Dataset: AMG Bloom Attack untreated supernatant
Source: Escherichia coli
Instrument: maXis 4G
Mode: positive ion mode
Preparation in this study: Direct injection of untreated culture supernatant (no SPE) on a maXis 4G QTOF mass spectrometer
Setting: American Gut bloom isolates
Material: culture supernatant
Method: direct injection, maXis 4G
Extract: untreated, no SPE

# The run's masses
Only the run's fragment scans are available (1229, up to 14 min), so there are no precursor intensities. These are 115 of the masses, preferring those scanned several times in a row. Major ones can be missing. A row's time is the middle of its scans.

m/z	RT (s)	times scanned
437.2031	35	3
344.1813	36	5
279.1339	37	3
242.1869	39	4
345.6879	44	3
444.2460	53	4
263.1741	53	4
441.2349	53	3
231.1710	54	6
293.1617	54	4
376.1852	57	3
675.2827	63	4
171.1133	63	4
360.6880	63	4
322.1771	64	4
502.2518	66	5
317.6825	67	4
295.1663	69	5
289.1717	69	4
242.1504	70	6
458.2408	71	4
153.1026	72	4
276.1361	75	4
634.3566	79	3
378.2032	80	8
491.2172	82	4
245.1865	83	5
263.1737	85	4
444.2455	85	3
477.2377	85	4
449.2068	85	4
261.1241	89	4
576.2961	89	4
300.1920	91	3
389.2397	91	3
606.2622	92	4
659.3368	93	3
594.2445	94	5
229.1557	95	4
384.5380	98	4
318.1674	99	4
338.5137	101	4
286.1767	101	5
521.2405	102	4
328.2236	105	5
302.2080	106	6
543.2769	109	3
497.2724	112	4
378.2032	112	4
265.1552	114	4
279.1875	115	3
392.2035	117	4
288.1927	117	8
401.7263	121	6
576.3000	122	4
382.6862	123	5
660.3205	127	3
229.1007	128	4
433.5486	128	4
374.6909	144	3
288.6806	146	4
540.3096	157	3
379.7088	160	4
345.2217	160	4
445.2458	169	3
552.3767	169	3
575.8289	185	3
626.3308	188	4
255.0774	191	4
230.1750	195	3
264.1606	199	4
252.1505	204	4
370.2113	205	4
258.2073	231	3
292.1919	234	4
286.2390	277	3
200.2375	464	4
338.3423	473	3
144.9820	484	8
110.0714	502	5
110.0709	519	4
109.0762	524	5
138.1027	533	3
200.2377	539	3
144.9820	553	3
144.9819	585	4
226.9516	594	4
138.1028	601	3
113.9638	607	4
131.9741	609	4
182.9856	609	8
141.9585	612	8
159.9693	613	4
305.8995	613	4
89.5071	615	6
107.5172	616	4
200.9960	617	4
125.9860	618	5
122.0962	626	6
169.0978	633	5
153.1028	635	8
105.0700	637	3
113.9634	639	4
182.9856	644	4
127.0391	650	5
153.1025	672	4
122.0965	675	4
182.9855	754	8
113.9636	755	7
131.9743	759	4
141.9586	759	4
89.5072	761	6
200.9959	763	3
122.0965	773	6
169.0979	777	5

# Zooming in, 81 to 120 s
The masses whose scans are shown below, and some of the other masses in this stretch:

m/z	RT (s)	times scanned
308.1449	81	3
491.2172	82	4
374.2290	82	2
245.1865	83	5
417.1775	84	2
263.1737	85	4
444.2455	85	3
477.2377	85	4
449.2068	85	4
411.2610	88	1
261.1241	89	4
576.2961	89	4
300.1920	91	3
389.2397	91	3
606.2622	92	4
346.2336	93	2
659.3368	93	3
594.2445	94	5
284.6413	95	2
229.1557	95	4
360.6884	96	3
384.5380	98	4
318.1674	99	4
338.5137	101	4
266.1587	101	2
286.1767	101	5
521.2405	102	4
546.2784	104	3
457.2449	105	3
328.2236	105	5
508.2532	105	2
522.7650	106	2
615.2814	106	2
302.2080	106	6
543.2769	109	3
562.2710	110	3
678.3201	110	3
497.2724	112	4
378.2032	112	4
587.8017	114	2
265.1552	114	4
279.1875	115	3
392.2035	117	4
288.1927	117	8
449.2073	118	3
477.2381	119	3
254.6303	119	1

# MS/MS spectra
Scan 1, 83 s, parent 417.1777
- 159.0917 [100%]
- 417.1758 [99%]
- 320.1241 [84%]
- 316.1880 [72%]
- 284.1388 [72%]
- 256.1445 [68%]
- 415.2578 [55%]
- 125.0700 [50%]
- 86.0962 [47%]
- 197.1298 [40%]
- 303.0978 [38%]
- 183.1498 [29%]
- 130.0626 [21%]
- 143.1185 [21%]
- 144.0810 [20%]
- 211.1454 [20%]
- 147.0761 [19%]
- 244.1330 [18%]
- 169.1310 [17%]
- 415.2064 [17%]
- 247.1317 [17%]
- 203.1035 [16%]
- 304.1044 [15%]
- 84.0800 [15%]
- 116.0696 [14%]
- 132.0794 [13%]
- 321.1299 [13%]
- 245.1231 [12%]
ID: Likely O=C(O)CC(NC(=O)C(Cc1c[nH]c2ccccc12)NC(=O)C1CCCN1)C(=O)O or a close isomer (C20H24N4O6, [M+H]+). (p = 0.76).
Peak formulas, by exact mass: 84.0800 = C5H10N+; 86.0962 = C5H12N+; 125.0700 = C6H9N2O+; 143.1185 = C7H15N2O+; 144.0810 = C10H10N+; 147.0761 = C5H11N2O3+; 159.0917 = C10H11N2+; 183.1498 = C10H19N2O+; 197.1298 = C10H17N2O2+; 203.1035 = C8H15N2O4+; 211.1454 = C11H19N2O2+; 244.1330 = C15H18NO2+ (C5H7N3O4 lost); 245.1231 = C9H17N4O4+ (C11H8O2 lost); 256.1445 = C15H18N3O+ (C5H7NO5 lost); 284.1388 = C16H18N3O2+ (C4H7NO4 lost); 303.0978 = C15H15N2O5+ (C5H10N2O lost); 304.1044 = C15H16N2O5+•; 316.1880 = C17H24N4O2+•; 320.1241 = C15H18N3O5+ (C5H7NO lost); 417.1758 = C20H25N4O6+ (precursor)

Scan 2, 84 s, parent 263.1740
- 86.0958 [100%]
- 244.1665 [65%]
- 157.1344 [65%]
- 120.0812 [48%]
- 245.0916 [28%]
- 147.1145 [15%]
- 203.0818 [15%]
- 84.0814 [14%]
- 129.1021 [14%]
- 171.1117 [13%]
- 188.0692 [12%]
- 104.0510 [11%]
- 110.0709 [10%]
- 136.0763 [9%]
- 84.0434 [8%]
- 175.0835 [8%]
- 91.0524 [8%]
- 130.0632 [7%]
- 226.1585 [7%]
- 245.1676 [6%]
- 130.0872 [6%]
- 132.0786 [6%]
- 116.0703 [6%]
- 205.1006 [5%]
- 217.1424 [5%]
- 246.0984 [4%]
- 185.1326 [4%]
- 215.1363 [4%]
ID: Low-mass fragments fit 157.1344 C8H17N2O+, 130.0872 C6H12NO2+, 120.0812 C8H10N+, 116.0703 C5H10NO2+, 86.0958 C5H12N+, 84.0814 C5H10N+. Often a marker: 120.0812 (phenylalanine immonium), 86.0958 (leucine or isoleucine immonium); isomers are possible.

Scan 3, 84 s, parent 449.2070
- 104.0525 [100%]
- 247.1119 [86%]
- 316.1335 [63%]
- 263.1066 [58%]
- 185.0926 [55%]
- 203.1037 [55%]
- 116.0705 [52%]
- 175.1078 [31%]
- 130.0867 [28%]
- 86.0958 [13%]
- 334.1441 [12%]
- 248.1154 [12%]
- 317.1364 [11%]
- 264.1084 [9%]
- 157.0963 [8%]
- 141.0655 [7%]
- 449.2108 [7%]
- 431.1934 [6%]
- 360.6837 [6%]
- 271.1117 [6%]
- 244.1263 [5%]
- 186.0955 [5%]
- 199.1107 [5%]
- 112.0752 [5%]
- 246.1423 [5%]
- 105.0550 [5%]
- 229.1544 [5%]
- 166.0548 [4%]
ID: Likely CSCCC(NC(=O)C(NC(=O)C(N)C(C)O)C(C)O)C(=O)N1CCCC1C(=O)O or a close isomer (C18H32N4O7S, [M+H]+). (p = 0.77). Likely class: Carboxylic acids and derivatives.
Peak formulas, by exact mass: 86.0958 = C5H12N+; 104.0525 = C4H10NS+; 112.0752 = C6H10NO+; 116.0705 = C5H10NO2+; 130.0867 = C6H12NO2+; 141.0655 = C6H9N2O2+; 157.0963 = C7H13N2O2+; 175.1078 = C7H15N2O3+; 185.0926 = C8H13N2O3+; 203.1037 = C8H15N2O4+; 229.1544 = C11H21N2O3+; 247.1119 = C10H19N2O3S+; 263.1066 = C10H19N2O4S+ (C8H14N2O3 lost); 271.1117 = C12H19N2O3S+ (C6H14N2O4 lost); 316.1335 = C13H22N3O4S+ (C5H11NO3 lost); 334.1441 = C13H24N3O5S+ (C5H9NO2 lost); 431.1934 = C18H31N4O6S+ (H2O lost); 449.2108 = C18H33N4O7S+ (precursor)

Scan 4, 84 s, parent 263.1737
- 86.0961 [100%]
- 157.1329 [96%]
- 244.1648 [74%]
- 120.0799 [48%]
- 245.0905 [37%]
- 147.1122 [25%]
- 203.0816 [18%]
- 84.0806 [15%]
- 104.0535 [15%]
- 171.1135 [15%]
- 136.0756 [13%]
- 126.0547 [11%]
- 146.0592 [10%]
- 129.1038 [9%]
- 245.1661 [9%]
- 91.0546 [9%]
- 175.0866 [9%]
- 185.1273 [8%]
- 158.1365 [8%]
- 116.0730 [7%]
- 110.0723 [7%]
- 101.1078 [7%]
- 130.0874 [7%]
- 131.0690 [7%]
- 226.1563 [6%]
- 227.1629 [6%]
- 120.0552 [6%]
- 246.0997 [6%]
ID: Low-mass fragments fit 147.1122 C6H15N2O2+, 101.1078 C5H13N2+, 86.0961 C5H12N+, 84.0806 C5H10N+. Often a marker: 86.0961 (leucine or isoleucine immonium), 84.0806 (lysine or pipecolate immonium); isomers are possible.

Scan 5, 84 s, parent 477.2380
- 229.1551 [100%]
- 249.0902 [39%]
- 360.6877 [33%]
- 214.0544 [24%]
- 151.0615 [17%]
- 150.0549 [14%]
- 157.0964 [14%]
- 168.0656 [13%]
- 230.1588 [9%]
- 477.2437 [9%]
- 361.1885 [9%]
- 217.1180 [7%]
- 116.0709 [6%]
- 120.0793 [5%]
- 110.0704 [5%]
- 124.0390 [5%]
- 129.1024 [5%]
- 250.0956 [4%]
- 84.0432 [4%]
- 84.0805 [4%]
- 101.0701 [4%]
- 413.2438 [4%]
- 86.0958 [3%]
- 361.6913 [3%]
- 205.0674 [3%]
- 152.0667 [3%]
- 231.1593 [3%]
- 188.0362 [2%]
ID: C20H37N4O7S+; most likely C20H36N4O7S as [M+H]+. No structure assigned. (p = 0.89). Likely class: Polypeptides.
Peak formulas, by exact mass: 110.0704 = C5H8N3+; 116.0709 = C5H10NO2+; 124.0390 = C6H6NO2+; 129.1024 = C6H13N2O+; 150.0549 = C8H8NO2+; 151.0615 = C6H7N4O+; 157.0964 = C7H13N2O2+; 168.0656 = C8H10NO3+; 217.1180 = C9H17N2O4+; 229.1551 = C11H21N2O3+; 477.2437 = C20H37N4O7S+ (precursor)
Structure candidates for C20H36N4O7S [M+H]+, most likely first: CCC(C)C(NC(=O)C1CCCN1C(=O)C(CCS(C)=O)NC(=O)C(N)C(C)O)C(=O)O (in silico) (0.08); CC(C)CC(NC(=O)C1CCCN1C(=O)C(CCS(C)=O)NC(=O)C(N)C(C)O)C(=O)O (in silico) (0.03); none of these (0.89)

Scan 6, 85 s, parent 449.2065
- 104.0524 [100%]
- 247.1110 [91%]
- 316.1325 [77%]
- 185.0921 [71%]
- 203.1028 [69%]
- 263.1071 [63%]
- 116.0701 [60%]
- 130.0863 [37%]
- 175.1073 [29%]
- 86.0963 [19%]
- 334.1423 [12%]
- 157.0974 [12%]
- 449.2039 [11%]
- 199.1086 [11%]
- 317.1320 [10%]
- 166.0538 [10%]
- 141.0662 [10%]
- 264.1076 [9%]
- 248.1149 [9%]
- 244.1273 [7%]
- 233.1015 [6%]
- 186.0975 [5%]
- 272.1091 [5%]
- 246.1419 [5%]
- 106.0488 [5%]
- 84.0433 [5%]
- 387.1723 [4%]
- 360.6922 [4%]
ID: Likely CSCCC(NC(=O)C(NC(=O)C(N)C(C)O)C(C)O)C(=O)N1CCCC1C(=O)O or a close isomer (C18H32N4O7S, [M+H]+). (p = 0.77). Likely class: Carboxylic acids and derivatives.
Peak formulas, by exact mass: 86.0963 = C5H12N+; 104.0524 = C4H10NS+; 116.0701 = C5H10NO2+; 130.0863 = C6H12NO2+; 141.0662 = C6H9N2O2+; 157.0974 = C7H13N2O2+; 166.0538 = C5H12NO3S+; 175.1073 = C7H15N2O3+; 185.0921 = C8H13N2O3+; 199.1086 = C9H15N2O3+; 203.1028 = C8H15N2O4+; 233.1015 = C10H17O6+; 247.1110 = C10H19N2O3S+; 263.1071 = C10H19N2O4S+ (C8H14N2O3 lost); 272.1091 = C16H18NOS+; 316.1325 = C13H22N3O4S+ (C5H11NO3 lost); 317.1320 = C17H21N2O2S+; 334.1423 = C13H24N3O5S+ (C5H9NO2 lost); 449.2039 = C18H33N4O7S+ (precursor)

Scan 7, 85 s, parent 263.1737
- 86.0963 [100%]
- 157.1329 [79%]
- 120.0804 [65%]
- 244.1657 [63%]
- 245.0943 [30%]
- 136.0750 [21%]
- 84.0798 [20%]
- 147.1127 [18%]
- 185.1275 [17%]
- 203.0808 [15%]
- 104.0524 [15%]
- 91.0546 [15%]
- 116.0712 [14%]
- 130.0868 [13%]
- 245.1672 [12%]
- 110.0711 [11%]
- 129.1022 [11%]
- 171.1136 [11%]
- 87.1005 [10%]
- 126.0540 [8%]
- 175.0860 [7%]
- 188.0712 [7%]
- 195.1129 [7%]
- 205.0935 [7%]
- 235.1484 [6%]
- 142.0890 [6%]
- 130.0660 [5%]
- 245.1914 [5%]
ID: Low-mass fragments fit 147.1127 C6H15N2O2+, 130.0868 C6H12NO2+, 120.0804 C8H10N+, 116.0712 C5H10NO2+, 86.0963 C5H12N+. Often a marker: 120.0804 (phenylalanine immonium), 86.0963 (leucine or isoleucine immonium); isomers are possible.

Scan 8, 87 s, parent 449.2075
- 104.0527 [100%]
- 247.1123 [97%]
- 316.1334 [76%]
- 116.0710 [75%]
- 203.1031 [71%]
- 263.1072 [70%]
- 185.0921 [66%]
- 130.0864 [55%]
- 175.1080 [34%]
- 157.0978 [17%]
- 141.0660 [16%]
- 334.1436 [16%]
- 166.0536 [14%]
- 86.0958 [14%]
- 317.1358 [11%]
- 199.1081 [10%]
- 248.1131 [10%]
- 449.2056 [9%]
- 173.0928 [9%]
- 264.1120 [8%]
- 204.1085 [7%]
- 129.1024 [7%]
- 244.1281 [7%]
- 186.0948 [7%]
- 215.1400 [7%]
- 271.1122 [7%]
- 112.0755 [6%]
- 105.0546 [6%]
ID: Likely CSCCC(NC(=O)C(NC(=O)C(N)C(C)O)C(C)O)C(=O)N1CCCC1C(=O)O or a close isomer (C18H32N4O7S, [M+H]+). (p = 0.77).
Peak formulas, by exact mass: 86.0958 = C5H12N+; 104.0527 = C4H10NS+; 112.0755 = C6H10NO+; 116.0710 = C5H10NO2+; 129.1024 = C6H13N2O+; 130.0864 = C6H12NO2+; 141.0660 = C6H9N2O2+; 157.0978 = C7H13N2O2+; 166.0536 = C5H12NO3S+; 173.0928 = C7H13N2O3+; 175.1080 = C7H15N2O3+; 185.0921 = C8H13N2O3+; 199.1081 = C9H15N2O3+; 203.1031 = C8H15N2O4+; 215.1400 = C10H19N2O3+; 247.1123 = C10H19N2O3S+; 263.1072 = C10H19N2O4S+ (C8H14N2O3 lost); 271.1122 = C12H19N2O3S+ (C6H14N2O4 lost); 316.1334 = C13H22N3O4S+ (C5H11NO3 lost); 334.1436 = C13H24N3O5S+ (C5H9NO2 lost); 449.2056 = C18H33N4O7S+ (precursor)

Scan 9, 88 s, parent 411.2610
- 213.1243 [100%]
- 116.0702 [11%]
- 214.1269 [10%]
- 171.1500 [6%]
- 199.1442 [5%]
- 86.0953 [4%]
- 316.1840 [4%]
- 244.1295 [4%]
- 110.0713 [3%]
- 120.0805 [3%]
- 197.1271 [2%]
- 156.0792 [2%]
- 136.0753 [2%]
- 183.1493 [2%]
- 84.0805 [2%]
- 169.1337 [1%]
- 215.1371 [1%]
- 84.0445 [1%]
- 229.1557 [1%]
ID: Likely CC(C)C(N)C(=O)NC(C(=O)N1CCCC1C(=O)N1CCCC1C(=O)O)C(C)C or a close isomer (C20H34N4O5, [M+H]+). (p = 0.77). Likely class: Polypeptides.
Peak formulas, by exact mass: 116.0702 = C5H10NO2+; 171.1500 = C9H19N2O+; 199.1442 = C10H19N2O2+; 213.1243 = C10H17N2O3+ (C10H18N2O2 lost)

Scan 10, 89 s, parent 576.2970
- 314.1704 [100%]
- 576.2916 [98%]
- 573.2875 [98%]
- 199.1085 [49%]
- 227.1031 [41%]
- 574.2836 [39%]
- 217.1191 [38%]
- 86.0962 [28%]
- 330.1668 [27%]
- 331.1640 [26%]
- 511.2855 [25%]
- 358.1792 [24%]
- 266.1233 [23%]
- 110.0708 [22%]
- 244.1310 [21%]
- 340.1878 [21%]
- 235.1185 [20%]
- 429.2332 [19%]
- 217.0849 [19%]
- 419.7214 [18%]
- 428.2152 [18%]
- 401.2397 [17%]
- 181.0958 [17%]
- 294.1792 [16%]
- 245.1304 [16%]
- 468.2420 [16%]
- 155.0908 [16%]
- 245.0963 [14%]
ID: Low-mass fragments fit 110.0708 C5H8N3+, 86.0962 C5H12N+. Often a marker: 110.0708 (histidine immonium), 86.0962 (leucine or isoleucine immonium); isomers are possible.

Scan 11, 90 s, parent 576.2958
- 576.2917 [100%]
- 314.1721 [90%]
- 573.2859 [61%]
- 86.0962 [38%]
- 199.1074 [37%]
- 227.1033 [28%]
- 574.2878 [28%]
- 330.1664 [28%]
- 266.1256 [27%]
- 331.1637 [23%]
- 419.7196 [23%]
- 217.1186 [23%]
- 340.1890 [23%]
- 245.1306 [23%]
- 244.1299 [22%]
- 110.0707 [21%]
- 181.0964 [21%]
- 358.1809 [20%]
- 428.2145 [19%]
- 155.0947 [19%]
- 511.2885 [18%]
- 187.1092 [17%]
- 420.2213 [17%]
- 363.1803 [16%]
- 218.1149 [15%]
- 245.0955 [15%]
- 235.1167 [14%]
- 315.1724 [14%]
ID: Low-mass fragments fit 110.0707 C5H8N3+, 86.0962 C5H12N+. Often a marker: 110.0707 (histidine immonium), 86.0962 (leucine or isoleucine immonium); isomers are possible.

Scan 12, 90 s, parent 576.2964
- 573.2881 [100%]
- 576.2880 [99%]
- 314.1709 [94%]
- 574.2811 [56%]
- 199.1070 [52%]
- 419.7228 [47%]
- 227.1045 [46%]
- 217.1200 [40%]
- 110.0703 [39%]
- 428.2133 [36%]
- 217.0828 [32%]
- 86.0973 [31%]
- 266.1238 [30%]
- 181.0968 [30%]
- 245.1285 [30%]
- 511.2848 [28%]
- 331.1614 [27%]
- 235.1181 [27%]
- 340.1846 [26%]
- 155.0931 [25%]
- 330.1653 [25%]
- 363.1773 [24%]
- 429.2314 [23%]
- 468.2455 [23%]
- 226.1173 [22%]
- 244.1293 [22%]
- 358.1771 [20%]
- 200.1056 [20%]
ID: Low-mass fragments fit 86.0973 C5H12N+. Often a marker: 86.0973 (leucine or isoleucine immonium); isomers are possible.

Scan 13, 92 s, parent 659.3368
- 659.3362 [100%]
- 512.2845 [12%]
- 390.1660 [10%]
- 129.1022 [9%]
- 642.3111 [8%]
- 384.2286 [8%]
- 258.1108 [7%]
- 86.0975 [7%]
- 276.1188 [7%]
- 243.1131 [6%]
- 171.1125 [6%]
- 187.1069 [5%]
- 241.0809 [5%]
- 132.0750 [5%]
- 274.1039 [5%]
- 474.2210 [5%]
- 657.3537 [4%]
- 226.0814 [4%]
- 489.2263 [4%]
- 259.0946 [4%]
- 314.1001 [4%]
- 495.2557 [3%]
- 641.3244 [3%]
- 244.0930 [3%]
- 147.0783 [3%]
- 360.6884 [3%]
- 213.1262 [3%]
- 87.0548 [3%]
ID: C27H47N8O11+; most likely C27H46N8O11 as [M+H]+. No structure assigned. (p = 0.87). Likely class: Polypeptides. A better scan would help confirm this.
Peak formulas, by exact mass: 86.0975 = C5H12N+; 87.0548 = C3H7N2O+; 129.1022 = C6H13N2O+; 147.0783 = C8H9N3+•; 171.1125 = C8H15N2O2+; 226.0814 = C9H12N3O4+; 243.1131 = C14H15N2O2+; 258.1108 = C11H12N7O+; 259.0946 = C11H11N6O2+; 384.2286 = C22H30N3O3+; 390.1660 = C19H24N3O6+; 641.3244 = C27H45N8O10+ (H2O lost); 642.3111 = C27H44N7O11+ (NH3 lost); 659.3362 = C27H47N8O11+ (precursor)

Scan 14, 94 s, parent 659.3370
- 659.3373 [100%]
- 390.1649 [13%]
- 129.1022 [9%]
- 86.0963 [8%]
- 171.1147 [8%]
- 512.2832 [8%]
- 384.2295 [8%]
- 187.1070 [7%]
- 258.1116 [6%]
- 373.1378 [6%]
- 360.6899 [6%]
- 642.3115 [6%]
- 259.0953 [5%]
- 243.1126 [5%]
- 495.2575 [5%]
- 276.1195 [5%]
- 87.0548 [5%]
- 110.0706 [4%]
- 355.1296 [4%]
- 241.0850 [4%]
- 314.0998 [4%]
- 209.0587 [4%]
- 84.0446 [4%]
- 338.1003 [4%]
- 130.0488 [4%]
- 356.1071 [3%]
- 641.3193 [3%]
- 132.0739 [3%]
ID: C27H47N8O11+; most likely C27H46N8O11 as [M+H]+. No structure assigned. A better scan would help confirm this. (p = 0.87).
Peak formulas, by exact mass: 84.0446 = C4H6NO+; 86.0963 = C5H12N+; 87.0548 = C3H7N2O+; 110.0706 = C5H8N3+; 129.1022 = C6H13N2O+; 187.1070 = C8H15N2O3+; 243.1126 = C14H15N2O2+; 384.2295 = C22H30N3O3+; 390.1649 = C19H24N3O6+; 642.3115 = C27H44N7O11+ (NH3 lost); 659.3373 = C27H47N8O11+ (precursor)

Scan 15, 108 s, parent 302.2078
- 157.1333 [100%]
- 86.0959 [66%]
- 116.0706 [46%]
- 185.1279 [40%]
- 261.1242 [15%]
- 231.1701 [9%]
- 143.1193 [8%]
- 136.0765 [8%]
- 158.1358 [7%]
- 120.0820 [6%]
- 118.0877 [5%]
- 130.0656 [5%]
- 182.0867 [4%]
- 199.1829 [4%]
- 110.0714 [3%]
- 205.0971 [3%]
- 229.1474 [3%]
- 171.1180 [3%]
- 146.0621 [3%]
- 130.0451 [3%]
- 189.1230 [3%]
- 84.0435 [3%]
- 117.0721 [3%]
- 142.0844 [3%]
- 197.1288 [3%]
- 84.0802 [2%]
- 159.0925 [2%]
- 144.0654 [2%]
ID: C14H28N3O4+; most likely C14H27N3O4 as [M+H]+. No structure assigned. (p = 0.98).
Peak formulas, by exact mass: 86.0959 = C5H12N+; 116.0706 = C5H10NO2+ (C9H18N2O2 lost); 130.0656 = C9H8N+; 136.0765 = C8H10NO+; 157.1333 = C8H17N2O+ (C6H11NO3 lost); 185.1279 = C9H17N2O2+ (C5H11NO2 lost); 231.1701 = C11H23N2O3+ (C3H5NO lost)

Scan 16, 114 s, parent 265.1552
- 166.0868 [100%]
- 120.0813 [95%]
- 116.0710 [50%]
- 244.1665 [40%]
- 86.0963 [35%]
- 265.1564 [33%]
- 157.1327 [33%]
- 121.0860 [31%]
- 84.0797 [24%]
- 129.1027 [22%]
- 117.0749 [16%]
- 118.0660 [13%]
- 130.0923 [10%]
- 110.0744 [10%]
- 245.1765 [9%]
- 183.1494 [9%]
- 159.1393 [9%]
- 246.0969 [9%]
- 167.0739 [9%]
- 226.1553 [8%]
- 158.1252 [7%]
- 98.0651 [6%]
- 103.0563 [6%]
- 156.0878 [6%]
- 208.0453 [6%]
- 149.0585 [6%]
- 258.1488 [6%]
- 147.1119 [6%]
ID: C14H21N2O3+; most likely C14H20N2O3 as [M+H]+. No structure assigned. (p = 0.82). Likely class: Carboxylic acids and derivatives.
Peak formulas, by exact mass: 86.0963 = C5H12N+ (C9H9NO3 lost); 116.0710 = C5H10NO2+ (C9H11NO lost); 118.0660 = C8H8N+ (C6H13NO3 lost); 120.0813 = C8H10N+ (C6H11NO3 lost); 129.1027 = C6H13N2O+ (C8H8O2 lost); 147.1119 = C6H15N2O2+ (C8H6O lost); 157.1327 = C8H17N2O+ (C6H4O2 lost); 166.0868 = C9H12NO2+ (C5H9NO lost); 183.1494 = C10H19N2O+ (C4H2O2 lost); 265.1564 = C14H21N2O3+ (precursor)
Structure candidates for C14H20N2O3 [M+H]+, most likely first: 2-(5-aminopentanoylamino)-3-phenylpropanoic acid, NCCCCC(=O)NC(Cc1ccccc1)C(=O)O (0.29); Valylphenylalanine, CC(C)C(N)C(=O)NC(Cc1ccccc1)C(=O)O (0.08); Phenamide, CC(C)(N)CC(=O)NC(Cc1ccccc1)C(=O)O (0.07); 2-(4-aminopentanoylamino)-3-phenylpropanoic acid, CC(N)CCC(=O)NC(Cc1ccccc1)C(=O)O (0.05); none of these (0.51)

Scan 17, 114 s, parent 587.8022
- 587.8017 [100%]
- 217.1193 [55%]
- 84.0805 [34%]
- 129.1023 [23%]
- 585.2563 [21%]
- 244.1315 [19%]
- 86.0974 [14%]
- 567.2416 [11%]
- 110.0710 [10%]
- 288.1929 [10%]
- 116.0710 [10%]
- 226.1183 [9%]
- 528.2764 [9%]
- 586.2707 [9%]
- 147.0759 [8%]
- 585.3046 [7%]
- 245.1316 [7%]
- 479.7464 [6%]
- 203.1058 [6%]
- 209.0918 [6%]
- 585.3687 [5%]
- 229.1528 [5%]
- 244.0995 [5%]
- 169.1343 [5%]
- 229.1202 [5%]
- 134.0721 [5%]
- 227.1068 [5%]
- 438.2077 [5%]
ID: Low-mass fragments fit 169.1343 C9H17N2O+, 147.0759 C5H11N2O3+, 116.0710 C5H10NO2+, 110.0710 C5H8N3+, 86.0974 C5H12N+, 84.0805 C5H10N+. Often a marker: 110.0710 (histidine immonium), 86.0974 (leucine or isoleucine immonium), 84.0805 (lysine or pipecolate immonium); isomers are possible.

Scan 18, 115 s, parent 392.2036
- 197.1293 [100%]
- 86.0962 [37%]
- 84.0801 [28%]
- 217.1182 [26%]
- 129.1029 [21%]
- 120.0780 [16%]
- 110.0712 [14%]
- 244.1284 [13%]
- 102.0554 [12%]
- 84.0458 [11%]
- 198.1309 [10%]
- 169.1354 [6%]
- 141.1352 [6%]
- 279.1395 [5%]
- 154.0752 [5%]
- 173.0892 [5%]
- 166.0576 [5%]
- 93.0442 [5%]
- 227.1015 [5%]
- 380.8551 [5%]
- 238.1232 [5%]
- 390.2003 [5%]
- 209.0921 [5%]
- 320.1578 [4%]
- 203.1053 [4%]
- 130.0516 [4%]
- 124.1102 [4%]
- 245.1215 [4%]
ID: Low-mass fragments fit 129.1029 C6H13N2O+, 102.0554 C4H8NO2+, 93.0442 C5H5N2+, 86.0962 C5H12N+, 84.0801 C5H10N+. Often a marker: 86.0962 (leucine or isoleucine immonium), 84.0801 (lysine or pipecolate immonium); isomers are possible. Candidate ion formulas, none certain: C16H30N3O8+ 0.13.

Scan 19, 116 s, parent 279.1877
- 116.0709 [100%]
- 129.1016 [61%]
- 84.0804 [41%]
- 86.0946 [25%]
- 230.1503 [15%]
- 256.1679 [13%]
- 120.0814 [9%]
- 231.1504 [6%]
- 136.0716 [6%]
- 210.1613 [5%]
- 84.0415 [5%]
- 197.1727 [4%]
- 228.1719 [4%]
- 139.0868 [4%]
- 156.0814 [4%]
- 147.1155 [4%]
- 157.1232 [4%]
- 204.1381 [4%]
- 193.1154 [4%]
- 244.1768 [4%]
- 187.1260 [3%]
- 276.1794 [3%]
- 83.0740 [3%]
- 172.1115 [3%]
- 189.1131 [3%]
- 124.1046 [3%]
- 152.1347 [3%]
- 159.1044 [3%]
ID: Low-mass fragments fit 120.0814 C8H10N+, 84.0804 C5H10N+. Often a marker: 84.0804 (lysine or pipecolate immonium); isomers are possible.

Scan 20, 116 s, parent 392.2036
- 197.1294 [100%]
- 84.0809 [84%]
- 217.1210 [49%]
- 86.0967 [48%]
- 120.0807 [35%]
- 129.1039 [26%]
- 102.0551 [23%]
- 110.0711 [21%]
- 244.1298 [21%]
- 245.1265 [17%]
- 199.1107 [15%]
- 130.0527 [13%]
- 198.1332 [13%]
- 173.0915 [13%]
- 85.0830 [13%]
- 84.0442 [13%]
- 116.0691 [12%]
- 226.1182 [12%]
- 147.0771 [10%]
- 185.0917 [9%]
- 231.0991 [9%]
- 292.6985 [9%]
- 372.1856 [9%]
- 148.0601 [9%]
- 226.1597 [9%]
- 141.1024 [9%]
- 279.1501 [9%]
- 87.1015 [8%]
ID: Low-mass fragments fit 173.0915 C7H13N2O3+, 120.0807 C8H10N+, 102.0551 C4H8NO2+, 86.0967 C5H12N+, 84.0809 C5H10N+, 84.0442 C4H6NO+. Often a marker: 120.0807 (phenylalanine immonium), 86.0967 (leucine or isoleucine immonium), 84.0809 (lysine or pipecolate immonium); isomers are possible.

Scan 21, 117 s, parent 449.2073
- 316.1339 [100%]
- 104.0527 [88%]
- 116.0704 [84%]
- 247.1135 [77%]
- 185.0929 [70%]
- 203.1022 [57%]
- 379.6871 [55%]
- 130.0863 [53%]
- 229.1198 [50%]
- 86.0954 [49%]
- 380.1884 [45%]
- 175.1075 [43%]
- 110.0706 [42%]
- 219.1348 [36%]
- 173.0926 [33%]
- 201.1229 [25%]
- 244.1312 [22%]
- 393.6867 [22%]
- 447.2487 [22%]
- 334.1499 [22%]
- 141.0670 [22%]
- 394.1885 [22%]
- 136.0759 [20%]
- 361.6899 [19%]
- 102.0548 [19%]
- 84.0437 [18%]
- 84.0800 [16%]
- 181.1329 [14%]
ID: C18H33N4O7S+; most likely C18H32N4O7S as [M+H]+. No structure assigned. (p = 0.75).
Peak formulas, by exact mass: 84.0437 = C4H6NO+; 84.0800 = C5H10N+; 102.0548 = C4H8NO2+; 104.0527 = C4H10NS+; 110.0706 = C5H8N3+; 116.0704 = C5H10NO2+; 130.0863 = C6H12NO2+; 136.0759 = C8H10NO+; 173.0926 = C7H13N2O3+; 175.1075 = C7H15N2O3+; 181.1329 = C10H17N2O+; 185.0929 = C8H13N2O3+; 201.1229 = C9H17N2O3+; 203.1022 = C8H15N2O4+; 219.1348 = C9H19N2O4+; 229.1198 = C10H17N2O4+; 316.1339 = C13H22N3O4S+ (C5H11NO3 lost); 334.1499 = C12H22N4O7+•; 394.1885 = C17H32NO7S+ (CHN3 lost)
Structure candidates for C18H32N4O7S [M+H]+, most likely first: CSCCC(NC(=O)C(NC(=O)C(N)C(C)O)C(C)O)C(=O)N1CCCC1C(=O)O (0.37); none of these (0.63)

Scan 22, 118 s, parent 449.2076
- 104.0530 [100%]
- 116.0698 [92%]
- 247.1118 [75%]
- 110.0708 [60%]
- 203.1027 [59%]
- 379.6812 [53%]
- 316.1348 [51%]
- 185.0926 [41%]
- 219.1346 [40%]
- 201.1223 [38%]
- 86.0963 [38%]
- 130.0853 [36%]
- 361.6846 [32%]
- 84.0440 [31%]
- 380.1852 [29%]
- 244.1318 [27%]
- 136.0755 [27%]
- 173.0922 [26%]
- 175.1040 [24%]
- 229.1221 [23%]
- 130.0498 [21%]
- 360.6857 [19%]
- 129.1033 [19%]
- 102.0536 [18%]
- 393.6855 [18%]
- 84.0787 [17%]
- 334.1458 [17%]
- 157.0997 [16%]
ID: C18H33N4O7S+; most likely C18H32N4O7S as [M+H]+. No structure assigned. A better scan would help confirm this. (p = 0.70).
Peak formulas, by exact mass: 84.0440 = C4H6NO+; 86.0963 = C5H12N+; 104.0530 = C4H10NS+; 110.0708 = C5H8N3+; 116.0698 = C5H10NO2+; 129.1033 = C6H13N2O+; 130.0498 = C5H8NO3+; 136.0755 = C8H10NO+; 173.0922 = C7H13N2O3+; 185.0926 = C8H13N2O3+; 201.1223 = C9H17N2O3+; 203.1027 = C8H15N2O4+; 219.1346 = C9H19N2O4+; 229.1221 = C15H17O2+; 247.1118 = C10H19N2O3S+; 380.1852 = C15H30N3O6S+ (C3H3NO lost)
Structure candidates for C18H32N4O7S [M+H]+, most likely first: CSCCC(NC(=O)C(NC(=O)C(N)C(C)O)C(C)O)C(=O)N1CCCC1C(=O)O (0.24); none of these (0.76)

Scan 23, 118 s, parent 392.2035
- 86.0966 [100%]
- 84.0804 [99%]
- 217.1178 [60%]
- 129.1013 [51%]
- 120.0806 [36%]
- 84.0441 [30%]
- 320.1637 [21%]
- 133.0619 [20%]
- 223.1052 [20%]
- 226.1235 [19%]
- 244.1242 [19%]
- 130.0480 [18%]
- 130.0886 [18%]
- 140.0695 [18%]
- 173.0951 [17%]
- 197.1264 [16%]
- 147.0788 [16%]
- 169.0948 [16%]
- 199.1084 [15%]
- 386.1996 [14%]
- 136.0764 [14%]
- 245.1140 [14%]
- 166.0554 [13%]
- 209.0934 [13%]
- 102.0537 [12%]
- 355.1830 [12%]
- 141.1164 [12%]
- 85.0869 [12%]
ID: Low-mass fragments fit 136.0764 C8H10NO+, 120.0806 C8H10N+, 86.0966 C5H12N+, 84.0804 C5H10N+, 84.0441 C4H6NO+. Often a marker: 120.0806 (phenylalanine immonium), 86.0966 (leucine or isoleucine immonium), 84.0804 (lysine or pipecolate immonium); isomers are possible.

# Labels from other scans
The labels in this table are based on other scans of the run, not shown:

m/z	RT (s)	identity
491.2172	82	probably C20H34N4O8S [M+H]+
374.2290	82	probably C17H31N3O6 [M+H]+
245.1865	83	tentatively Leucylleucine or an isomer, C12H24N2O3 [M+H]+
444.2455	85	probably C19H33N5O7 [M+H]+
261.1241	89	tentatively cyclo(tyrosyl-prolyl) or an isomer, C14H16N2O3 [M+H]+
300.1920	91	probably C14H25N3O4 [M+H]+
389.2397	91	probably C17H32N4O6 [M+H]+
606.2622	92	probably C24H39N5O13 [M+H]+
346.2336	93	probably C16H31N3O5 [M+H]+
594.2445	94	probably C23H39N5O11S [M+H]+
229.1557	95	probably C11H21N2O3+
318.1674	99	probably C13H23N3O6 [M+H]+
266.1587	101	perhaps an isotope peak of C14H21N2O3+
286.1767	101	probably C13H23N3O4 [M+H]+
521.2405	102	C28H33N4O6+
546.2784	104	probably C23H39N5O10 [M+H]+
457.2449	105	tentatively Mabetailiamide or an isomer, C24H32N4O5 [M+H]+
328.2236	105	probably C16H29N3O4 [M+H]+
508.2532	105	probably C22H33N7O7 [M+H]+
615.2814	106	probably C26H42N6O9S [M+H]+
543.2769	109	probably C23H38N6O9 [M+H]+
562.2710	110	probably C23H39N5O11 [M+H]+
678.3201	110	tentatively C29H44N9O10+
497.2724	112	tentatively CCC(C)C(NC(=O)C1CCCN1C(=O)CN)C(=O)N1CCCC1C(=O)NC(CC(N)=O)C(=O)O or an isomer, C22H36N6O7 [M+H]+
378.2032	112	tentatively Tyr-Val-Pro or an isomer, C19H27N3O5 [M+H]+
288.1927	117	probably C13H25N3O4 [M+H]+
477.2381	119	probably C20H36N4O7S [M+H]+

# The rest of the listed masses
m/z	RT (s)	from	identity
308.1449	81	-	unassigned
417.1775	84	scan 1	likely O=C(O)CC(NC(=O)C(Cc1c[nH]c2ccccc12)NC(=O)C1CCCN1)C(=O)O or an isomer, C20H24N4O6 [M+H]+
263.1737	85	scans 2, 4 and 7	unassigned
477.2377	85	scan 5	probably C20H36N4O7S [M+H]+
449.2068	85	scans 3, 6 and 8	likely CSCCC(NC(=O)C(NC(=O)C(N)C(C)O)C(C)O)C(=O)N1CCCC1C(=O)O or an isomer, C18H32N4O7S [M+H]+
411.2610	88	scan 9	likely CC(C)C(N)C(=O)NC(C(=O)N1CCCC1C(=O)N1CCCC1C(=O)O)C(C)C or an isomer, C20H34N4O5 [M+H]+
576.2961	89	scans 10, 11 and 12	unassigned
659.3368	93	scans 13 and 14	probably C27H46N8O11 [M+H]+
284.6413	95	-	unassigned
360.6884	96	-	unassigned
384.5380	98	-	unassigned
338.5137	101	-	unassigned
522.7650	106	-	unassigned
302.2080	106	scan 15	probably C14H27N3O4 [M+H]+
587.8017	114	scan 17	unassigned
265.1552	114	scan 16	probably C14H20N2O3 [M+H]+
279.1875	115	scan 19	unassigned
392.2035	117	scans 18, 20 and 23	unassigned
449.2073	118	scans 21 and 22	probably C18H32N4O7S [M+H]+
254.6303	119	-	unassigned